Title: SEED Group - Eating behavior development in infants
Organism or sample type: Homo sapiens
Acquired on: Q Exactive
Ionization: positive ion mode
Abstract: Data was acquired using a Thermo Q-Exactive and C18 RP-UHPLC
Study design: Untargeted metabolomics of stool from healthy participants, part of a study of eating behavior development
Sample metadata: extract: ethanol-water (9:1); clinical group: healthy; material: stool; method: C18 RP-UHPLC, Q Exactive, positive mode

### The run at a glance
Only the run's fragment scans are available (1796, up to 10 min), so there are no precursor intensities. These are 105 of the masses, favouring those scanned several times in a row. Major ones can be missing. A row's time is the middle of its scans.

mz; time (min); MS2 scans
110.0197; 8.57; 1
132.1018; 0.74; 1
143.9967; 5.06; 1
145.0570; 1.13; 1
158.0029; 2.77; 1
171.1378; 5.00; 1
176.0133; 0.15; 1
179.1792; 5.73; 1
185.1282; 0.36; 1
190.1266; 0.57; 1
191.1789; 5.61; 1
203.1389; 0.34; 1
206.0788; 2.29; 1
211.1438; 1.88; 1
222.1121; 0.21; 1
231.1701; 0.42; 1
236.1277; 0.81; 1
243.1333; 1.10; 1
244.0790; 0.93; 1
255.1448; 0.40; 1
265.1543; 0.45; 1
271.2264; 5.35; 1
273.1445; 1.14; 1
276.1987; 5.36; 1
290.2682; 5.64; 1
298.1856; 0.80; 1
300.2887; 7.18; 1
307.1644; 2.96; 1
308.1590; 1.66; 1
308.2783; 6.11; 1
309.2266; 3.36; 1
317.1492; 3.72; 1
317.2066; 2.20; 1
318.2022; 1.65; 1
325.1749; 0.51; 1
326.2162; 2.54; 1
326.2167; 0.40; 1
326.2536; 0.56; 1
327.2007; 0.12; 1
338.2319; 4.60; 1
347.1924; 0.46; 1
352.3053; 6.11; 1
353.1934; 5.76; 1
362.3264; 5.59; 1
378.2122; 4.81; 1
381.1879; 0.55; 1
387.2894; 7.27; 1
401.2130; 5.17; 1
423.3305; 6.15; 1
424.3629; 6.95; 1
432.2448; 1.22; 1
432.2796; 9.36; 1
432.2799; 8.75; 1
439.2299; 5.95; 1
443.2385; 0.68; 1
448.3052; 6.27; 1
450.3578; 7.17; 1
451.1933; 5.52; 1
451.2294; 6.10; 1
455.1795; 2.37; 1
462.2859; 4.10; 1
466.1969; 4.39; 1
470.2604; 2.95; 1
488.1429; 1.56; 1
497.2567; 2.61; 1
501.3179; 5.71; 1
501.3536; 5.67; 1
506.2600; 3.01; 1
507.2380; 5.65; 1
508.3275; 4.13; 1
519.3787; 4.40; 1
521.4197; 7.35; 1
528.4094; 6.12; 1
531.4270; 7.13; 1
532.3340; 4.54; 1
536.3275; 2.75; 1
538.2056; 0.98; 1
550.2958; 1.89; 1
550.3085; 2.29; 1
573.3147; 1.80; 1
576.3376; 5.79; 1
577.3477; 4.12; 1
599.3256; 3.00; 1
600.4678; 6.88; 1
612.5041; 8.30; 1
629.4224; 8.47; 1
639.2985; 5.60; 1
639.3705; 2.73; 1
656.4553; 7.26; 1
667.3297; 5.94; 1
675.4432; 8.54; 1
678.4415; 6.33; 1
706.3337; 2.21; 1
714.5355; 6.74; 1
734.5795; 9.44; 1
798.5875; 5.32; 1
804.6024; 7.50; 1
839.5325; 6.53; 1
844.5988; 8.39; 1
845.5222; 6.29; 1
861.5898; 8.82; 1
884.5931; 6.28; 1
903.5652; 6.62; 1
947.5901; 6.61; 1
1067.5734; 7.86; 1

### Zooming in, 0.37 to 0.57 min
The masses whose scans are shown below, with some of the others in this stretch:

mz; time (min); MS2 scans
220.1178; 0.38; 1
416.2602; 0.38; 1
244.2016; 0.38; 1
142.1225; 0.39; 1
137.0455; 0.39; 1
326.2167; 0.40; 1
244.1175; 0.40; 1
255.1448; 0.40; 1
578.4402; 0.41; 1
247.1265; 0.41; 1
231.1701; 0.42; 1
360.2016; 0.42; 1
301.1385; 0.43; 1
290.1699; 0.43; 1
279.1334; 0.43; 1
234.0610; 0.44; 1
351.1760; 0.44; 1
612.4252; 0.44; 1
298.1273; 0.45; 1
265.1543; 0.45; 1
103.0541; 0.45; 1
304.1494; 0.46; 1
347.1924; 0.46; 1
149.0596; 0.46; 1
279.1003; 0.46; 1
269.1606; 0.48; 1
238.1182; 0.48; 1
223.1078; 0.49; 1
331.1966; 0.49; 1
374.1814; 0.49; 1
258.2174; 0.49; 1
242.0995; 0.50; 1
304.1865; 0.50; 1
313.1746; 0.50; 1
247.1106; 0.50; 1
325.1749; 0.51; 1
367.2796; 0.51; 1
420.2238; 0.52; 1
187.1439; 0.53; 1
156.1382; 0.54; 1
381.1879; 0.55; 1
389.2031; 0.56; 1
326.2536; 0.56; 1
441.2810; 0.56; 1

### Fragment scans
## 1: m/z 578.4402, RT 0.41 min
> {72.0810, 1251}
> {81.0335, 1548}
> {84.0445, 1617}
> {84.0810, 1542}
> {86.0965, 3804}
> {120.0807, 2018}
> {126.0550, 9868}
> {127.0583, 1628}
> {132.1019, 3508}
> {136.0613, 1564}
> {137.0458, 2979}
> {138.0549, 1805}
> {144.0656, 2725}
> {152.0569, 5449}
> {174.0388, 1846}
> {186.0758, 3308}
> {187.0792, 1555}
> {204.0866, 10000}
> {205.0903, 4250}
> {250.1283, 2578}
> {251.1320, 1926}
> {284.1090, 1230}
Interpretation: Tentative composition C34H60NO6+.
Peak formulas, by exact mass:
  72.0810 C4H10N+
  81.0335 C5H5O+
  84.0445 C4H6NO+
  84.0810 C5H10N+
  86.0965 C5H12N+
  120.0807 C8H10N+
  126.0550 C6H8NO2+
  132.1019 C6H14NO2+
  136.0613 C4H10NO4+
  138.0549 C7H8NO2+
  144.0656 C6H10NO3+
  174.0388 C6H8NO5+
  186.0758 C8H12NO4+
  204.0866 C8H14NO5+
  250.1283 C10H20NO6+

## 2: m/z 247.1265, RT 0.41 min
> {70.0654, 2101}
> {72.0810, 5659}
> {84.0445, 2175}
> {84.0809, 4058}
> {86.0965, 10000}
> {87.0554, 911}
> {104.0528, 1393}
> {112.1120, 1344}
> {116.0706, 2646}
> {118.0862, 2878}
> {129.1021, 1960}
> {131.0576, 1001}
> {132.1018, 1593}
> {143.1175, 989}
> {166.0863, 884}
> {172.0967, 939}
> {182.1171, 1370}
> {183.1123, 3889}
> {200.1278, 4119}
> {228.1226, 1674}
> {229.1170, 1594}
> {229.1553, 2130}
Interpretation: Precursor loses H2O to 229.1170. Low-mass fragments fit 132.1018 C6H14NO2+, 118.0862 C5H12NO2+, 86.0965 C5H12N+, 84.0809 C5H10N+, 72.0810 C4H10N+, 70.0654 C4H8N+. Possible markers: 86.0965 (leucine or isoleucine immonium), 84.0809 (lysine or pipecolate immonium), 70.0654 (proline immonium).

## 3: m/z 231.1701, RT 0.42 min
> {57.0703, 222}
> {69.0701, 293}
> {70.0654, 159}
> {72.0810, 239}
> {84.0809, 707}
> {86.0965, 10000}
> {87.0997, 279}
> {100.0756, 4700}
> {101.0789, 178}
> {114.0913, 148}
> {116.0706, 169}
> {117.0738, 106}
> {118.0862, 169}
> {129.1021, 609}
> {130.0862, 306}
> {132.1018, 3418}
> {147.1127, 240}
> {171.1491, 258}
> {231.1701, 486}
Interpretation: C11H23N2O3+; most likely C11H22N2O3 as [M+H]+. No structure assigned. Class: Carboxylic acids and derivatives.
Peak formulas, by exact mass:
  84.0809 C5H10N+ (C6H13NO3 lost)
  86.0965 C5H12N+ (C6H11NO3 lost)
  100.0756 C5H10NO+ (C6H13NO2 lost)
  129.1021 C6H13N2O+ (C5H10O2 lost)
  132.1018 C6H14NO2+ (C5H9NO lost)
  231.1701 C11H23N2O3+ precursor
Possible structures for C11H22N2O3 [M+H]+ (probability):
  10% 2-(5-aminopentanoylamino)-4-methylpentanoic acid, CC(C)CC(NC(=O)CCCCN)C(=O)O
  6% 3-methyl-2-[4-(methylamino)butanoylamino]pentanoic acid, CCC(C)C(NC(=O)CCCNC)C(=O)O
  3% 4-methyl-2-[4-(methylamino)butanoylamino]pentanoic acid, CNCCCC(=O)NC(CC(C)C)C(=O)O
  81% not listed

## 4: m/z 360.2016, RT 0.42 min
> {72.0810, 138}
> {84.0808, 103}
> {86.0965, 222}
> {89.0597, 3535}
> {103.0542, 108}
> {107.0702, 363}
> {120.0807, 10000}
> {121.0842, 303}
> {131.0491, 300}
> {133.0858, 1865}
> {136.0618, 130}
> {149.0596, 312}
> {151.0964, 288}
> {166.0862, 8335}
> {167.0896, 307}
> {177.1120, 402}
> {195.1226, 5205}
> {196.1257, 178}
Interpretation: Candidate ion formulas, none certain: C17H30NO7+, score 0.86. Under C17H30NO7+: assigned product ions: 195.1226 C8H19O5+, 177.1120 C8H17O4+, 166.0862 C9H12NO2+, 89.0597 C4H9O2+.

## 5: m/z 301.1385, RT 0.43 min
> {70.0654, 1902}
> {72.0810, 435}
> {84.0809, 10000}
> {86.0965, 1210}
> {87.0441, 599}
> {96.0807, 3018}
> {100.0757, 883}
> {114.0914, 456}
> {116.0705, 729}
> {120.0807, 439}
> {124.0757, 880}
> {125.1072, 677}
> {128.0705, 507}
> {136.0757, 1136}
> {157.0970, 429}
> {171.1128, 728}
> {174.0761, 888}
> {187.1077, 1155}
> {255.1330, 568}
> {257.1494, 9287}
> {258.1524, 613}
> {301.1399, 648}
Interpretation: Precursor loses CO2 to 257.1494. Candidate ion formulas, none certain: C13H21N2O6+, score 0.84. If right, neutral C13H20N2O6, [M+H]+. Under C13H21N2O6+: fragment formulas: 257.1494 C12H21N2O4+, 255.1330 C12H19N2O4+, 187.1077 C8H15N2O3+, 174.0761 C7H12NO4+, 171.1128 C8H15N2O2+, 157.0970 C7H13N2O2+, 136.0757 C8H10NO+, 128.0705 C6H10NO2+, 125.1072 C7H13N2+, 124.0757 C7H10NO+, 120.0807 C8H10N+, 116.0705 C5H10NO2+, 114.0914 C6H12NO+, 100.0757 C5H10NO+, 96.0807 C6H10N+, 87.0441 C4H7O2+, 86.0965 C5H12N+, 84.0809 C5H10N+, 72.0810 C4H10N+, 70.0654 C4H8N+.

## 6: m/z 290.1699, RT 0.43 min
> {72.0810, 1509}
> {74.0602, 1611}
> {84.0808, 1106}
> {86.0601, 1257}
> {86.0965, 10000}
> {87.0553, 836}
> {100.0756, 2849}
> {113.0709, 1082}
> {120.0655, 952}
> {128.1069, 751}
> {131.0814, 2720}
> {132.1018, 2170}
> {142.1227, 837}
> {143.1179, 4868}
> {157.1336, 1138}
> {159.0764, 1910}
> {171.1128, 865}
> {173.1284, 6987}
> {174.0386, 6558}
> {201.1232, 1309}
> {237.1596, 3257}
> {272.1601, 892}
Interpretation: C12H24N3O5+; most likely C12H23N3O5 as [M+H]+. No structure assigned.
Peak formulas, by exact mass:
  72.0810 C4H10N+
  74.0602 C3H8NO+
  84.0808 C5H10N+
  86.0601 C4H8NO+
  86.0965 C5H12N+
  87.0553 C3H7N2O+
  100.0756 C5H10NO+ (C7H14N2O4 lost)
  113.0709 C5H9N2O+ (C7H15NO4 lost)
  120.0655 C4H10NO3+ (C8H14N2O2 lost)
  128.1069 C7H14NO+ (C5H10N2O4 lost)
  131.0814 C5H11N2O2+ (C7H13NO3 lost)
  132.1018 C6H14NO2+ (C6H10N2O3 lost)
  142.1227 C8H16NO+ (C4H8N2O4 lost)
  143.1179 C7H15N2O+ (C5H9NO4 lost)
  157.1336 C8H17N2O+ (C4H7NO4 lost)
  159.0764 C6H11N2O3+ (C6H13NO2 lost)
  171.1128 C8H15N2O2+ (C4H9NO3 lost)
  173.1284 C8H17N2O2+ (C4H7NO3 lost)
  201.1232 C9H17N2O3+ (C3H7NO2 lost)
  272.1601 C12H22N3O4+ (H2O lost)

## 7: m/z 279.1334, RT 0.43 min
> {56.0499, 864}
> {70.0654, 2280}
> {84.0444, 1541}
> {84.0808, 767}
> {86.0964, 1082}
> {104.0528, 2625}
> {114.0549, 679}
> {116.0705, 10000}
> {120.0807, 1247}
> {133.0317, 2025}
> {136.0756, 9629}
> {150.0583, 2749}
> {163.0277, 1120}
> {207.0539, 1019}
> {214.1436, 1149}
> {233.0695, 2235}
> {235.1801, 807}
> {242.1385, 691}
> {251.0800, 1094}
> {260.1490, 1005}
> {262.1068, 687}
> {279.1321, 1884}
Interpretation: Likely tyrosyl-proline, NC(Cc1ccc(O)cc1)C(=O)N1CCCC1C(=O)O or a close isomer (C14H18N2O4, [M+H]+). Class: Carboxylic acids and derivatives.
Peak formulas, by exact mass:
  56.0499 C3H6N+
  70.0654 C4H8N+
  84.0444 C4H6NO+ (C10H13NO3 lost)
  84.0808 C5H10N+ (C9H9NO4 lost)
  86.0964 C5H12N+ (C9H7NO4 lost)
  114.0549 C5H8NO2+ (C9H11NO2 lost)
  116.0705 C5H10NO2+ (C9H9NO2 lost)
  120.0807 C8H10N+ (C6H9NO4 lost)
  136.0756 C8H10NO+ (C6H9NO3 lost)
  262.1068 C14H16NO4+ (NH3 lost)
  279.1321 C14H19N2O4+ precursor

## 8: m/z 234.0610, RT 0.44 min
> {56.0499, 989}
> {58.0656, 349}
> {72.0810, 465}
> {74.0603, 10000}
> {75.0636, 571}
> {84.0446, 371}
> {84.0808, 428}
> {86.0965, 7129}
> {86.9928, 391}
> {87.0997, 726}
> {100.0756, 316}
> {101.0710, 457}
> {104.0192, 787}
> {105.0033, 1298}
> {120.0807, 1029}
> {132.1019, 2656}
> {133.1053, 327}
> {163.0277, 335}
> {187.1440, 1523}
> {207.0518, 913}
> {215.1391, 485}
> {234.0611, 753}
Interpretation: Candidate ion formulas, none certain: C8H12NO7+, score 0.75; C9H16NO2S2+, score 0.25. If right, neutral C8H11NO7, [M+H]+. Under C8H12NO7+: peaks explained: 84.0808 C5H10N+, 74.0603 C3H8NO+, 72.0810 C4H10N+, 56.0499 C3H6N+.

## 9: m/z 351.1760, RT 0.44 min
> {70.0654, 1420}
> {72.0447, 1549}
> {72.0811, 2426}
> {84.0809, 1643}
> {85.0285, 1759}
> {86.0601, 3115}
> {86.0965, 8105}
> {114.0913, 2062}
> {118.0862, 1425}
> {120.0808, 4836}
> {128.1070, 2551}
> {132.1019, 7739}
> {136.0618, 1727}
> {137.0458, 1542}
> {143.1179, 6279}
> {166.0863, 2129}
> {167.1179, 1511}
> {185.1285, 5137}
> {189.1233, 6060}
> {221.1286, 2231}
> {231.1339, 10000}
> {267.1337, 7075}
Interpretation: C14H27N2O8+; most likely C14H26N2O8 as [M+H]+. No structure assigned. Class: Carboxylic acids and derivatives.
Peak formulas, by exact mass:
  70.0654 C4H8N+
  72.0447 C3H6NO+
  72.0811 C4H10N+
  84.0809 C5H10N+
  85.0285 C4H5O2+
  86.0601 C4H8NO+
  86.0965 C5H12N+
  114.0913 C6H12NO+
  118.0862 C5H12NO2+
  120.0808 C8H10N+
  128.1070 C7H14NO+
  132.1019 C6H14NO2+
  143.1179 C7H15N2O+
  166.0863 C9H12NO2+
  167.1179 C9H15N2O+ (C5H12O7 lost)
  185.1285 C9H17N2O2+ (C5H10O6 lost)
  189.1233 C8H17N2O3+ (C6H10O5 lost)
  221.1286 C12H17N2O2+
  231.1339 C10H19N2O4+ (C4H8O4 lost)
  267.1337 C13H19N2O4+

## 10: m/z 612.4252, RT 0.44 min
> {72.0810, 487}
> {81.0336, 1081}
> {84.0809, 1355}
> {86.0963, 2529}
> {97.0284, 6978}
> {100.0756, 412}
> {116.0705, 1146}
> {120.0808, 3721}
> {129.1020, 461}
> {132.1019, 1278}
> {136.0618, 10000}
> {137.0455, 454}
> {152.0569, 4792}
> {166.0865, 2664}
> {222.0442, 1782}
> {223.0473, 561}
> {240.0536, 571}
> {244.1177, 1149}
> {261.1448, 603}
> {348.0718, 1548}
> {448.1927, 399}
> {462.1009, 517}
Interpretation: Low-mass fragments fit 136.0618 C5H6N5+, 132.1019 C6H14NO2+, 120.0808 C8H10N+, 116.0705 C5H10NO2+, 97.0284 C5H5O2+, 86.0963 C5H12N+, 84.0809 C5H10N+, 81.0336 C5H5O+. Possible markers: 136.0618 (protonated adenine), 120.0808 (phenylalanine immonium), 86.0963 (leucine or isoleucine immonium).

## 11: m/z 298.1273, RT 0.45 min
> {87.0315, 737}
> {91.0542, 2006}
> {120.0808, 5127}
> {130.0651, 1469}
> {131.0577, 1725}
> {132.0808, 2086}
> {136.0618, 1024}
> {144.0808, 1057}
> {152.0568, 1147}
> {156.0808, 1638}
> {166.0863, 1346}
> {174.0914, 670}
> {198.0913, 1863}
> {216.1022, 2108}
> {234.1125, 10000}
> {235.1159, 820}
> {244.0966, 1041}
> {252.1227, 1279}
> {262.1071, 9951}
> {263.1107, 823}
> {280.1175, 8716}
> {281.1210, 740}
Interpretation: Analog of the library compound (O=CC(NC(Cc1ccccc1)C(=O)O)C(O)C(O)C(O)CO); mass difference -30.0106, -CH2O. Formula C14H19NO6, [M+H]+. Treat the relationship as a lead only.
Peak formulas, by exact mass:
  91.0542 C7H7+
  120.0808 C8H10N+ (C6H10O6 lost)
  130.0651 C9H8N+ (C5H12O6 lost)
  132.0808 C9H10N+ (C5H10O6 lost)
  144.0808 C10H10N+ (C4H10O6 lost)
  156.0808 C11H10N+
  166.0863 C9H12NO2+ (C5H8O4 lost)
  174.0914 C11H12NO+ (C3H8O5 lost)
  198.0913 C13H12NO+
  216.1022 C13H14NO2+
  234.1125 C13H16NO3+ (CH2O2 + H2O lost)
  244.0966 C14H14NO3+ (3 H2O lost)
  252.1227 C13H18NO4+ (CH2O2 lost)
  262.1071 C14H16NO4+ (2 H2O lost)
  280.1175 C14H18NO5+ (H2O lost)

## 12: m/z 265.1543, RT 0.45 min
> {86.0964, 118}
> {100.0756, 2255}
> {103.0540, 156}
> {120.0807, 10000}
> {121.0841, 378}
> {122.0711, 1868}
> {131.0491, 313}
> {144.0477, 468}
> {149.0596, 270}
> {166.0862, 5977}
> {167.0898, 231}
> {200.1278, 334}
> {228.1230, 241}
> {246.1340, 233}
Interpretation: [M+H]+ of C14H20N2O3; a weak lead is 2-(5-aminopentanoylamino)-3-phenylpropanoic acid, NCCCCC(=O)NC(Cc1ccccc1)C(=O)O or something close to it. Class: Carboxylic acids and derivatives.
Peak formulas, by exact mass:
  100.0756 C5H10NO+ (C9H11NO2 lost)
  120.0807 C8H10N+ (C6H11NO3 lost)
  166.0862 C9H12NO2+ (C5H9NO lost)
Possible structures for C14H20N2O3 [M+H]+ (probability):
  24% 2-(5-aminopentanoylamino)-3-phenylpropanoic acid, NCCCCC(=O)NC(Cc1ccccc1)C(=O)O
  11% 2-(4-aminopentanoylamino)-3-phenylpropanoic acid, CC(N)CCC(=O)NC(Cc1ccccc1)C(=O)O
  4% 2-[(4-amino-2-methylbutanoyl)amino]-3-phenylpropanoic acid, CC(CCN)C(=O)NC(Cc1ccccc1)C(=O)O
  61% not listed

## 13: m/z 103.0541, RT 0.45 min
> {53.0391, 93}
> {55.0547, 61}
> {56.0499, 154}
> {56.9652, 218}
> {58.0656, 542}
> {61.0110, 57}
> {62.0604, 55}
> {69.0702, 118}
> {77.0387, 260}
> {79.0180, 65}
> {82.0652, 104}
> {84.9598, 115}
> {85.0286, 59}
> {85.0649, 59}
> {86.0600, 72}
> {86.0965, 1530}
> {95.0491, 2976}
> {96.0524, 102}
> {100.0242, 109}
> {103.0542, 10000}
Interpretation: Low-mass fragments fit 77.0387 C6H5+.

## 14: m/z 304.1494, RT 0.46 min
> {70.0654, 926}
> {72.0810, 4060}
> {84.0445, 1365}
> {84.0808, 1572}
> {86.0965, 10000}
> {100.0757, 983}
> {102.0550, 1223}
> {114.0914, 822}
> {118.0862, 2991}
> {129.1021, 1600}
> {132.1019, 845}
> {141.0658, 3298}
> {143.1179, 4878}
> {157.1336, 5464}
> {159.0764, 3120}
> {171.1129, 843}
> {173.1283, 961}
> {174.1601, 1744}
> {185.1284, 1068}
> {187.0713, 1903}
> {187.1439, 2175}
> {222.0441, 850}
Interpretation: C12H22N3O6+; most likely C12H21N3O6 as [M+H]+. No structure assigned.
Peak formulas, by exact mass:
  70.0654 C4H8N+
  72.0810 C4H10N+
  84.0445 C4H6NO+
  84.0808 C5H10N+
  86.0965 C5H12N+
  100.0757 C5H10NO+
  102.0550 C4H8NO2+
  114.0914 C6H12NO+ (C6H10N2O5 lost)
  118.0862 C5H12NO2+ (C7H10N2O4 lost)
  129.1021 C6H13N2O+ (C6H9NO5 lost)
  132.1019 C6H14NO2+ (C6H8N2O4 lost)
  141.0658 C6H9N2O2+ (C6H13NO4 lost)
  143.1179 C7H15N2O+ (C5H7NO5 lost)
  157.1336 C8H17N2O+ (C4H5NO5 lost)
  159.0764 C6H11N2O3+ (C6H11NO3 lost)
  171.1129 C8H15N2O2+ (C4H7NO4 lost)
  173.1283 C8H17N2O2+ (C4H5NO4 lost)
  174.1601 C8H20N3O+ (C4H2O5 lost)
  185.1284 C9H17N2O2+ (C3H5NO4 lost)
  187.0713 C7H11N2O4+ (C5H11NO2 lost)
  187.1439 C9H19N2O2+ (C3H3NO4 lost)

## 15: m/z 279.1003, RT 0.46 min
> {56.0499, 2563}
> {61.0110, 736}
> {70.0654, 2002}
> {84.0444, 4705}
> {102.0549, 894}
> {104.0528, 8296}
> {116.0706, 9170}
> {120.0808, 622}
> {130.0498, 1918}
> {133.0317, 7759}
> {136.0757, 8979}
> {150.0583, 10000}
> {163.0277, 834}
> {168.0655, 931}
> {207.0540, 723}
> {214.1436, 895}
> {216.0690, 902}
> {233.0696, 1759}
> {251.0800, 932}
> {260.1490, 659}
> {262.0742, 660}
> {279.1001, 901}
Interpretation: [M+H]+ of C10H18N2O5S; best candidate, uncertain: gamma-Glutamylmethionine, CSCCC(NC(=O)CCC(N)C(=O)O)C(=O)O. Class: Carboxylic acids and derivatives.
Peak formulas, by exact mass:
  56.0499 C3H6N+
  61.0110 C2H5S+
  70.0654 C4H8N+
  84.0444 C4H6NO+ (C6H13NO4S lost)
  102.0549 C4H8NO2+ (C6H11NO3S lost)
  104.0528 C4H10NS+ (C6H9NO5 lost)
  116.0706 C5H10NO2+ (C5H9NO3S lost)
  120.0808 C8H10N+
  130.0498 C5H8NO3+ (C5H11NO2S lost)
  133.0317 C5H9O2S+ (C5H10N2O3 lost)
  136.0757 C8H10NO+
  150.0583 C5H12NO2S+ (C5H7NO3 lost)
  168.0655 C8H10NO3+
  216.0690 C9H14NO3S+ (CH5NO2 lost)
  262.0742 C10H16NO5S+ (NH3 lost)
  279.1001 C10H19N2O5S+ precursor
Possible structures for C10H18N2O5S [M+H]+ (probability):
  58% gamma-Glutamylmethionine, CSCCC(NC(=O)CCC(N)C(=O)O)C(=O)O
  42% not listed

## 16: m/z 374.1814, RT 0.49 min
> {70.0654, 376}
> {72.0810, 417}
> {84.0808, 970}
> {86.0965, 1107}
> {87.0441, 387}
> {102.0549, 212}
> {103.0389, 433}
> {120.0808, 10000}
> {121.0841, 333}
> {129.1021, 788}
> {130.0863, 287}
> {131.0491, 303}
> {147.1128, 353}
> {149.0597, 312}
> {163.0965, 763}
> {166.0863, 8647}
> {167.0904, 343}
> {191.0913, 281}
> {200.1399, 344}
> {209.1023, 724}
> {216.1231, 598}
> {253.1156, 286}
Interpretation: Low-mass fragments fit 120.0808 C8H10N+, 86.0965 C5H12N+, 84.0808 C5H10N+. Possible markers: 120.0808 (phenylalanine immonium).

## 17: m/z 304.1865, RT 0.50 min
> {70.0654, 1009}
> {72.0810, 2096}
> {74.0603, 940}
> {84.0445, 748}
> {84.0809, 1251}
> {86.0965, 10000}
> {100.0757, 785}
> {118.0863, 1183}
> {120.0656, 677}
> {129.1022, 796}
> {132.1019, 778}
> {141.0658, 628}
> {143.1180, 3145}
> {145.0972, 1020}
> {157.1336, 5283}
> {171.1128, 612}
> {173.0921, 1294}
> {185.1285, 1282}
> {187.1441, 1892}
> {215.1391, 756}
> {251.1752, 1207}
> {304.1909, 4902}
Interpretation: C13H26N3O5+; most likely C13H25N3O5 as [M+H]+. No structure assigned. Class: Polypeptides.
Peak formulas, by exact mass:
  70.0654 C4H8N+
  72.0810 C4H10N+
  74.0603 C3H8NO+
  84.0445 C4H6NO+
  84.0809 C5H10N+
  86.0965 C5H12N+
  100.0757 C5H10NO+
  118.0863 C5H12NO2+ (C8H14N2O3 lost)
  120.0656 C4H10NO3+ (C9H16N2O2 lost)
  129.1022 C6H13N2O+ (C7H13NO4 lost)
  132.1019 C6H14NO2+ (C7H12N2O3 lost)
  141.0658 C6H9N2O2+ (C7H17NO3 lost)
  143.1180 C7H15N2O+ (C6H11NO4 lost)
  145.0972 C6H13N2O2+ (C7H13NO3 lost)
  157.1336 C8H17N2O+ (C5H9NO4 lost)
  171.1128 C8H15N2O2+ (C5H11NO3 lost)
  173.0921 C7H13N2O3+ (C6H13NO2 lost)
  185.1285 C9H17N2O2+ (C4H9NO3 lost)
  187.1441 C9H19N2O2+ (C4H7NO3 lost)
  215.1391 C10H19N2O3+ (C3H7NO2 lost)
Possible structures for C13H25N3O5 [M+H]+ (probability):
  23% Ile-Ala-Thr, CCC(C)C(N)C(=O)NC(C)C(=O)NC(C(=O)O)C(C)O
  6% Leu-Ala-Thr, CC(C)CC(N)C(=O)NC(C)C(=O)NC(C(=O)O)C(C)O
  71% not listed

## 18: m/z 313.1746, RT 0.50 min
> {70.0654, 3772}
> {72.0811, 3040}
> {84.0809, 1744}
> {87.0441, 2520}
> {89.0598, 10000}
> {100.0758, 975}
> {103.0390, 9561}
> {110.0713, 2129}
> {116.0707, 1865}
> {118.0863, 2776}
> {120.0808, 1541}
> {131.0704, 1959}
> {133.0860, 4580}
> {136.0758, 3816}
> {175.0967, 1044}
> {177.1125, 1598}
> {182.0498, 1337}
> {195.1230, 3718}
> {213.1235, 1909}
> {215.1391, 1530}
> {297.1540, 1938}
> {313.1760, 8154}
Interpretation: Tentative composition C15H25N2O5+. Another ion of the same compound would help confirm this.
Peak formulas, by exact mass:
  70.0654 C4H8N+
  72.0811 C4H10N+
  84.0809 C5H10N+
  87.0441 C4H7O2+
  89.0598 C4H9O2+
  100.0758 C5H10NO+
  103.0390 C4H7O3+
  116.0707 C5H10NO2+ (C10H15NO3 lost)
  118.0863 C5H12NO2+ (C10H13NO3 lost)
  120.0808 C8H10N+ (C7H15NO5 lost)
  131.0704 C6H11O3+ (C9H14N2O2 lost)
  136.0758 C8H10NO+ (C7H15NO4 lost)
  175.0967 C8H15O4+ (C7H10N2O lost)
  177.1125 C8H17O4+ (C7H8N2O lost)
  195.1230 C8H19O5+ (C7H6N2 lost)
  213.1235 C10H17N2O3+ (C5H8O2 lost)
  215.1391 C10H19N2O3+ (C5H6O2 lost)
  313.1760 C15H25N2O5+ precursor

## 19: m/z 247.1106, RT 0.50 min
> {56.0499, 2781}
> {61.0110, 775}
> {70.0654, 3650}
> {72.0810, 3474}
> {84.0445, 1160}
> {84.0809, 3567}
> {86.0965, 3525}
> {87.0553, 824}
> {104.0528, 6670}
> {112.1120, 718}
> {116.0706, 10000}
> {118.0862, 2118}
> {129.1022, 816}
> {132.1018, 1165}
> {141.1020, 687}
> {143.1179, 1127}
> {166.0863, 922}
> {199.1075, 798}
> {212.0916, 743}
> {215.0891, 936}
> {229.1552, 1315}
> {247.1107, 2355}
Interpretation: Likely Methionylproline, CSCCC(N)C(=O)N1CCCC1C(=O)O or a close isomer (C10H18N2O3S, [M+H]+). Class: Carboxylic acids and derivatives.
Peak formulas, by exact mass:
  56.0499 C3H6N+ (C7H13NO3S lost)
  61.0110 C2H5S+ (C8H14N2O3 lost)
  70.0654 C4H8N+ (C6H11NO3S lost)
  72.0810 C4H10N+ (C6H9NO3S lost)
  84.0445 C4H6NO+ (C6H13NO2S lost)
  84.0809 C5H10N+ (C5H9NO3S lost)
  86.0965 C5H12N+ (C5H7NO3S lost)
  87.0553 C3H7N2O+ (C7H12O2S lost)
  104.0528 C4H10NS+ (C6H9NO3 lost)
  112.1120 C7H14N+ (C3H5NO3S lost)
  116.0706 C5H10NO2+ (C5H9NOS lost)
  118.0862 C5H12NO2+ (C5H7NOS lost)
  129.1022 C6H13N2O+ (C4H6O2S lost)
  132.1018 C6H14NO2+ (C4H5NOS lost)
  141.1020 C7H13N2O+ (C3H6O2S lost)
  143.1179 C7H15N2O+ (C3H4O2S lost)
  166.0863 C9H12NO2+
  199.1075 C9H15N2O3+ (CH4S lost)
  247.1107 C10H19N2O3S+ precursor

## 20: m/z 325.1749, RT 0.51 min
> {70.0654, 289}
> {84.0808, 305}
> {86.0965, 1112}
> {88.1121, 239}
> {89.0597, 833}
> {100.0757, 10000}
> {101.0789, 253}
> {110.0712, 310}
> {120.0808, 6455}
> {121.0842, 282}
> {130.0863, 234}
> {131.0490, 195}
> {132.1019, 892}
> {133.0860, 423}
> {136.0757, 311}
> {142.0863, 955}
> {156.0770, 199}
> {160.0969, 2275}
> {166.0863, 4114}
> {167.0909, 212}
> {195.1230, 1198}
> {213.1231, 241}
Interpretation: C16H25N2O5+; most likely C16H24N2O5 as [M+H]+. No structure assigned. This scan alone may not settle the call.
Peak formulas, by exact mass:
  86.0965 C5H12N+
  89.0597 C4H9O2+
  100.0757 C5H10NO+
  120.0808 C8H10N+
  132.1019 C6H14NO2+ (C10H11NO3 lost)
  142.0863 C7H12NO2+ (C9H13NO3 lost)
  160.0969 C7H14NO3+ (C9H11NO2 lost)
  166.0863 C9H12NO2+ (C7H13NO3 lost)
  195.1230 C8H19O5+ (C8H6N2 lost)

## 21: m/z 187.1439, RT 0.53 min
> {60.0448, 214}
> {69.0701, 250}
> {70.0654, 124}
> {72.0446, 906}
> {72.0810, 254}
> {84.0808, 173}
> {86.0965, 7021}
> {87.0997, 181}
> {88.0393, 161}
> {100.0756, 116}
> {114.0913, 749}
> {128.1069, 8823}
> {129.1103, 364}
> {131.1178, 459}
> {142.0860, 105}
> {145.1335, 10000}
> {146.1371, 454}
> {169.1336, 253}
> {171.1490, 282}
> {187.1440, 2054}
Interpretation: Putatively N-(5-acetamidopentyl)acetamide (C9H18N2O2, [M+H]+): CC(=O)NCCCCCNC(C)=O. Compound class: Carboxylic acids and derivatives.
Peak formulas, by exact mass:
  60.0448 C2H6NO+ (C7H13NO lost)
  69.0701 C5H9+ (C4H10N2O2 lost)
  72.0446 C3H6NO+ (C6H13NO lost)
  72.0810 C4H10N+ (C5H9NO2 lost)
  86.0965 C5H12N+ (C4H7NO2 lost)
  114.0913 C6H12NO+ (piece *CCCCNC(C)=O)
  128.1069 C7H14NO+ (piece *CCCCCNC(C)=O)
  131.1178 C6H15N2O+ (C3H4O lost)
  145.1335 C7H17N2O+ (C2H2O lost)
  169.1336 C9H17N2O+ (H2O lost)
  187.1440 C9H19N2O2+ precursor

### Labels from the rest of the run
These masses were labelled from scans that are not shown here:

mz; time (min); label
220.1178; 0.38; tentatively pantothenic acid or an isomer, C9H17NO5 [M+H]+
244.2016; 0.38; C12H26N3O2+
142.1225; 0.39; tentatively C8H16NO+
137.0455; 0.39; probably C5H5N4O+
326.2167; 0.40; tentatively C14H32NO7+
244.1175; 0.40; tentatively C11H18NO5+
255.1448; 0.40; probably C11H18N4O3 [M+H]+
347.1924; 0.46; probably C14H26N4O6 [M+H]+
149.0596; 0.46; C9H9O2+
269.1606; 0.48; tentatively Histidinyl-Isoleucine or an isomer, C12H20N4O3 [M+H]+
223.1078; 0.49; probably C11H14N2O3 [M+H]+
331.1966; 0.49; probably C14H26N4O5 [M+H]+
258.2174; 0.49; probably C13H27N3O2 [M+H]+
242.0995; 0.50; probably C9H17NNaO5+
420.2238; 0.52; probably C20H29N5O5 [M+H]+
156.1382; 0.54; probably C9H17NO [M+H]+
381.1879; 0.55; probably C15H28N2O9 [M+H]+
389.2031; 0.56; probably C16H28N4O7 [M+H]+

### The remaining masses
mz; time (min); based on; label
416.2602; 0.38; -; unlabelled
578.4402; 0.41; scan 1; tentatively C34H60NO6+
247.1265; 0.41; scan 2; unlabelled
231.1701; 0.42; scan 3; probably C11H22N2O3 [M+H]+
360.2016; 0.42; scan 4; unlabelled
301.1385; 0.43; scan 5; unlabelled
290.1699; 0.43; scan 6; probably C12H23N3O5 [M+H]+
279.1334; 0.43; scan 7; likely tyrosyl-proline or an isomer, C14H18N2O4 [M+H]+
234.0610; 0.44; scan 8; unlabelled
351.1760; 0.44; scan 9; probably C14H26N2O8 [M+H]+
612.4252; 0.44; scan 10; unlabelled
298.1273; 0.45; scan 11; probably C14H19NO6 [M+H]+
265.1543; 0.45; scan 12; tentatively 2-(5-aminopentanoylamino)-3-phenylpropanoic acid or an isomer, C14H20N2O3 [M+H]+
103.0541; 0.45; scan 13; unlabelled
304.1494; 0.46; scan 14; probably C12H21N3O6 [M+H]+
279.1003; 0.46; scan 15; tentatively gamma-Glutamylmethionine, C10H18N2O5S [M+H]+
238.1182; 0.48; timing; probably [M+H-NH3]+ of the molecule that gives 255.1448 (C11H18N4O3)
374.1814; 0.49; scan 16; unlabelled
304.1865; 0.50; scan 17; probably C13H25N3O5 [M+H]+
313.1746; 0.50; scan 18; tentatively C15H25N2O5+
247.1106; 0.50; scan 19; likely Methionylproline or an isomer, C10H18N2O3S [M+H]+
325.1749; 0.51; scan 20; probably C16H24N2O5 [M+H]+
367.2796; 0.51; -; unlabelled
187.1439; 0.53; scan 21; putatively N-(5-acetamidopentyl)acetamide, C9H18N2O2 [M+H]+
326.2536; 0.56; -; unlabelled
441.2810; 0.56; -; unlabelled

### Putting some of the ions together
- At 0.40 min, 2 masses probably come from one molecule, C11H18N4O3: 255.1448 [M+H]+ and 238.1182 [M+H-NH3]+.